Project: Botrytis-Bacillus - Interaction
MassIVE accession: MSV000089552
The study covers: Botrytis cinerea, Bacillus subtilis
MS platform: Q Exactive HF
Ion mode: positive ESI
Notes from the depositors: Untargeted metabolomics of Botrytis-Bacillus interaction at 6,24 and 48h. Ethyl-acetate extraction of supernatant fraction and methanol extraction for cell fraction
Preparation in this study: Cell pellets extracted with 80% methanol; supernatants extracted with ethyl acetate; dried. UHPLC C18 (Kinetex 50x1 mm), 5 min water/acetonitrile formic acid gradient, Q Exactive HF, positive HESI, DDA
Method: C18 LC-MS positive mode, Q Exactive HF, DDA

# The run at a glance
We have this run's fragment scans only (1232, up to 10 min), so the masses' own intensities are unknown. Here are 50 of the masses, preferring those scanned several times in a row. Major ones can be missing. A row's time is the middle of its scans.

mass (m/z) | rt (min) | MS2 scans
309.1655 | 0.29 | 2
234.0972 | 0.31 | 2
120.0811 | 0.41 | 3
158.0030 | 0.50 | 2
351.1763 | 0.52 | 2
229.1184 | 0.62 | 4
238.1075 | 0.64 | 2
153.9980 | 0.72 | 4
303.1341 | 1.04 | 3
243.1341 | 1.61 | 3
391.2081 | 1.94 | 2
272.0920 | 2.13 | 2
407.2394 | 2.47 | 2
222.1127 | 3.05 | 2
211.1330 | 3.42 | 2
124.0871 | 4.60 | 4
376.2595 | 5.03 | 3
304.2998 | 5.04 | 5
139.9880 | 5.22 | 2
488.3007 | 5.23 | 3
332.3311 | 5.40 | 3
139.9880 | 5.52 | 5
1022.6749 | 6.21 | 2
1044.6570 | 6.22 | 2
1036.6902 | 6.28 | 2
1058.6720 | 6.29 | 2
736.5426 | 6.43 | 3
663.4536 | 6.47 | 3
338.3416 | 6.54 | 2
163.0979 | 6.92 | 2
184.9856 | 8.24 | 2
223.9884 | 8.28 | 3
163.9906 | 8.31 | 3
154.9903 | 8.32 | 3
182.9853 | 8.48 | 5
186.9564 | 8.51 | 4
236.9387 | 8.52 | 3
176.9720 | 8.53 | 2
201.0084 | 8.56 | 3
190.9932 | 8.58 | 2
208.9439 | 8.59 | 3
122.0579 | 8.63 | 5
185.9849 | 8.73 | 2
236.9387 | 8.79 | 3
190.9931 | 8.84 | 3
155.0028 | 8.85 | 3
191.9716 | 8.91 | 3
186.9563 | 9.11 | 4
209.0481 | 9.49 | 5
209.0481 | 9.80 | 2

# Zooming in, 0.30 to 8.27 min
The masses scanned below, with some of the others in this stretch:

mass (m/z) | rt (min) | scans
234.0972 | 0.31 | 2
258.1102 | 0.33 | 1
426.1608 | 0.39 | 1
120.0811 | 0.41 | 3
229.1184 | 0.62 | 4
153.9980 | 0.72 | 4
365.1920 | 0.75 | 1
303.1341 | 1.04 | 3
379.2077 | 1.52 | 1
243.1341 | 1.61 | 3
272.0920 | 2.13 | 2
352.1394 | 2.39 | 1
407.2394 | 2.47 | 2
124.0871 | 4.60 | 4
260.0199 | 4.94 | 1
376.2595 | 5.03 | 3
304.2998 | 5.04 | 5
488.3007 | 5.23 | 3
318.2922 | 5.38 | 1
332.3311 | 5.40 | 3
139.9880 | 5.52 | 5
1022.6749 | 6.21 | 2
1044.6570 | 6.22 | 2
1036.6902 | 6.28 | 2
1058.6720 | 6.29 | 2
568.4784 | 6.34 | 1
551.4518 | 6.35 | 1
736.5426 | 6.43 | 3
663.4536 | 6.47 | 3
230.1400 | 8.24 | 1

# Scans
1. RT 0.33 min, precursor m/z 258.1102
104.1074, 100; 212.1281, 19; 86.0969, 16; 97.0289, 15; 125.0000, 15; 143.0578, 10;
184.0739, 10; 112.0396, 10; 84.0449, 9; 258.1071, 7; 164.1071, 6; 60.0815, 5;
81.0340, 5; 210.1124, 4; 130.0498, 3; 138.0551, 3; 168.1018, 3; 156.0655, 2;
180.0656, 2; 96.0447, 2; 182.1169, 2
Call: Composition C8H21NO6P+; not identified further.
Peak formulas, by exact mass:
- 60.0815 C3H10N+
- 81.0340 C5H5O+
- 84.0449 C4H6NO+
- 86.0969 C5H12N+
- 97.0289 C5H5O2+
- 104.1074 C5H14NO+
- 112.0396 C5H6NO2+
- 125.0000 C2H6O4P+
- 184.0739 C5H15NO4P+

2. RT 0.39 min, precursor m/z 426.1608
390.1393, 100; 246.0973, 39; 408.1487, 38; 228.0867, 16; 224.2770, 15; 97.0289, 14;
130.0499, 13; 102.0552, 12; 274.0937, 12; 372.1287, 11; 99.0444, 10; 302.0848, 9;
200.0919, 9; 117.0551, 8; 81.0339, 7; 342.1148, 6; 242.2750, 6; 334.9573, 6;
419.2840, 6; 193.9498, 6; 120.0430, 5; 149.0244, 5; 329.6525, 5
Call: Composition C16H28NO12+; not identified further.
Peak formulas, by exact mass:
- 81.0339 C5H5O+
- 97.0289 C5H5O2+
- 99.0444 C5H7O2+
- 102.0552 C4H8NO2+
- 117.0551 C5H9O3+
- 130.0499 C5H8NO3+
- 149.0244 C8H5O3+
- 200.0919 C9H14NO4+
- 228.0867 C10H14NO5+
- 246.0973 C10H16NO6+
- 274.0937 C11H16NO7+
- 372.1287 C16H22NO9+
- 390.1393 C16H24NO10+

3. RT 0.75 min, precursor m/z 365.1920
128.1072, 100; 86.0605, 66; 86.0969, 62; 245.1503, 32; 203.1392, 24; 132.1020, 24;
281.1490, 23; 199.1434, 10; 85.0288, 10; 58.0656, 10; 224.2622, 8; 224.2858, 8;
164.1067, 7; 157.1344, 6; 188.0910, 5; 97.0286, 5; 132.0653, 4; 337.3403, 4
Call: C15H29N2O8+; most likely C15H28N2O8 as [M+H]+. No structure assigned. Likely class: Carboxylic acids and derivatives.
Peak formulas, by exact mass:
- 58.0656 C3H8N+
- 85.0288 C4H5O2+
- 86.0605 C4H8NO+
- 86.0969 C5H12N+
- 97.0286 C5H5O2+
- 128.1072 C7H14NO+
- 132.0653 C5H10NO3+
- 132.1020 C6H14NO2+
- 157.1344 C8H17N2O+
- 164.1067 C10H14NO+
- 203.1392 C9H19N2O3+
- 245.1503 C11H21N2O4+

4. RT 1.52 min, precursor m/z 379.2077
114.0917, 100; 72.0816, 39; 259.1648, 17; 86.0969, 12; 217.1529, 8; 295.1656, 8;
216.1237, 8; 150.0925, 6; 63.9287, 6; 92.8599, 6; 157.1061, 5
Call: C16H31N2O8+; most likely C16H30N2O8 as [M+H]+. No structure assigned. Likely class: Carboxylic acids and derivatives.
Peak formulas, by exact mass:
- 72.0816 C4H10N+
- 86.0969 C5H12N+
- 114.0917 C6H12NO+
- 150.0925 C9H12NO+
- 216.1237 C10H18NO4+
- 295.1656 C15H23N2O4+

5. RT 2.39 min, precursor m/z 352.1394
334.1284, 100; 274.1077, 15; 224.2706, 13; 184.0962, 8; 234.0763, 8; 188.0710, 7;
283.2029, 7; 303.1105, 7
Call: Ion formula probably C17H22NO7+.
Peak formulas, by exact mass:
- 188.0710 C11H10NO2+
- 234.0763 C12H12NO4+
- 274.1077 C15H16NO4+
- 334.1284 C17H20NO6+

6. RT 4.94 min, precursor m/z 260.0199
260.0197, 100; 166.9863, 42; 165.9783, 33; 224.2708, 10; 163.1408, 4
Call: C13H10NOS2+; most likely C13H9NOS2 as [M+H]+. No structure assigned.
Peak formulas, by exact mass:
- 165.9783 C7H4NS2+
- 166.9863 C7H5NS2+•
- 260.0197 precursor

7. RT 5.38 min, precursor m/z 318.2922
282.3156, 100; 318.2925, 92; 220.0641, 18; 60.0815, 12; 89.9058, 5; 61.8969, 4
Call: Composition C19H41ClN+; not identified further. Likely class: Organonitrogen compounds.
Peak formulas, by exact mass:
- 60.0815 C3H10N+
- 282.3156 C19H40N+
- 318.2925 precursor

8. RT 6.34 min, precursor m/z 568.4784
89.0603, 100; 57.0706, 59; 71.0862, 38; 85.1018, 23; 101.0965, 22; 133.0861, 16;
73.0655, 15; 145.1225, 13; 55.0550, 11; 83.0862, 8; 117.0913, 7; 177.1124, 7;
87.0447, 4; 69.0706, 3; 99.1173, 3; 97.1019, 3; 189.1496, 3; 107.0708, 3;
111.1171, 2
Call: Tentatively CCCCCCCCCCCCOCCOCCOCCOCCOCCOCCOCCOCCCC or a related isomer (C30H62O8, [M+NH4]+).
Peak formulas, by exact mass:
- 55.0550 C4H7+
- 57.0706 C4H9+
- 71.0862 C5H11+
- 73.0655 C4H9O+
- 83.0862 C6H11+
- 85.1018 C6H13+
- 101.0965 C6H13O+
- 117.0913 C6H13O2+
- 145.1225 C8H17O2+

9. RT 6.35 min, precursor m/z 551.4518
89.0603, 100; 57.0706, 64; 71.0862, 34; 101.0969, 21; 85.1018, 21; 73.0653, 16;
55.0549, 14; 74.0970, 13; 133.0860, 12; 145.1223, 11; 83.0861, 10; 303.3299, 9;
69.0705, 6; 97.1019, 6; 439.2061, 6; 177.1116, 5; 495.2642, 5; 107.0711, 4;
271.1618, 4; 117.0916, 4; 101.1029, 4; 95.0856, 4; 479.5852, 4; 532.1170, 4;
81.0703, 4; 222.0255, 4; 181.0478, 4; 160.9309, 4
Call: Elutes with scan 8, and the two masses fit one molecule, C30H62O8, as [M+NH4]+ there and [M+H]+ here. So this ion is probably C30H63O8+.
Peak formulas, by exact mass:
- 55.0549 C4H7+
- 57.0706 C4H9+
- 69.0705 C5H9+
- 71.0862 C5H11+
- 73.0653 C4H9O+
- 83.0861 C6H11+
- 85.1018 C6H13+
- 97.1019 C7H13+
- 101.0969 C6H13O+
- 107.0711 C4H11O3+
- 117.0916 C6H13O2+
- 145.1223 C8H17O2+

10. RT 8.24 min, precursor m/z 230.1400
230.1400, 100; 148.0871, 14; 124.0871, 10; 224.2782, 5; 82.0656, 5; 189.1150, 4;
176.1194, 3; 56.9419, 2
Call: Composition C12H16N5+; not identified further.
Peak formulas, by exact mass:
- 82.0656 C5H8N+
- 124.0871 C6H10N3+
- 148.0871 C8H10N3+
- 176.1194 C10H14N3+
- 230.1400 precursor

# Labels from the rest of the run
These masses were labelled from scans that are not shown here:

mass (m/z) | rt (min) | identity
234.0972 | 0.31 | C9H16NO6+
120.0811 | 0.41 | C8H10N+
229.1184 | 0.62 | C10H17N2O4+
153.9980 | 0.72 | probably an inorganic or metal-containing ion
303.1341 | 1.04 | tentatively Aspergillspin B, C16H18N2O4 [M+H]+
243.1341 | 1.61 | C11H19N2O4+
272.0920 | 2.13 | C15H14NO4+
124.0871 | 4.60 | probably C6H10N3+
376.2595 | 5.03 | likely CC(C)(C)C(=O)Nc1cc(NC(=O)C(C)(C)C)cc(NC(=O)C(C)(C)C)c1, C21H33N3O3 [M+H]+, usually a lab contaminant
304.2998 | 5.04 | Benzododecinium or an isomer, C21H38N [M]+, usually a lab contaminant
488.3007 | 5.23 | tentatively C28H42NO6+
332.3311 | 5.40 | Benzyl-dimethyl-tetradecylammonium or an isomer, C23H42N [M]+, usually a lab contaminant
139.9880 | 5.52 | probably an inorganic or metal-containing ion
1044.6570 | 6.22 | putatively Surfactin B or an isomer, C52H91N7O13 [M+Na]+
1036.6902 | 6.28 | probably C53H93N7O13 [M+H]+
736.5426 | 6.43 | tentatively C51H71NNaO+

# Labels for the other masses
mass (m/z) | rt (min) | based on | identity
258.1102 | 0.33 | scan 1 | C8H21NO6P+
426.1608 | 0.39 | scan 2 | C16H28NO12+
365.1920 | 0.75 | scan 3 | probably C15H28N2O8 [M+H]+
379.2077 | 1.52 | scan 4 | probably C16H30N2O8 [M+H]+
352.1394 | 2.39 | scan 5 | tentatively C17H22NO7+
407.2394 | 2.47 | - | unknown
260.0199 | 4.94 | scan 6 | probably C13H9NOS2 [M+H]+
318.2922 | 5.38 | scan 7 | C19H41ClN+
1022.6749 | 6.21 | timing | probably [M+H]+ of the molecule that gives 1044.6570 (putatively Surfactin B or an isomer)
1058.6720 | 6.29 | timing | probably [M+Na]+ of the molecule that gives 1036.6902 (C53H93N7O13)
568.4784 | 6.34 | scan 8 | tentatively CCCCCCCCCCCCOCCOCCOCCOCCOCCOCCOCCOCCCC or an isomer, C30H62O8 [M+NH4]+, usually a lab contaminant
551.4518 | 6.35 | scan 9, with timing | probably [M+H]+ of the molecule that gives 568.4784 (tentatively CCCCCCCCCCCCOCCOCCOCCOCCOCCOCCOCCOCCCC or an isomer), usually a lab contaminant
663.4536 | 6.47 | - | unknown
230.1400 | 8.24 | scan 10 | C12H16N5+

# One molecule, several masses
- At 6.22 min, 2 masses probably come from one molecule, putatively Surfactin B or an isomer (C52H91N7O13): 1044.6570 [M+Na]+ and 1022.6749 [M+H]+.
- At 6.28 min, 2 masses probably come from one molecule, C53H93N7O13: 1036.6902 [M+H]+ and 1058.6720 [M+Na]+.
- At 6.34 min, 2 masses probably come from one molecule, tentatively CCCCCCCCCCCCOCCOCCOCCOCCOCCOCCOCCOCCCC or an isomer (C30H62O8), usually a lab contaminant: 568.4784 [M+NH4]+ and 551.4518 [M+H]+.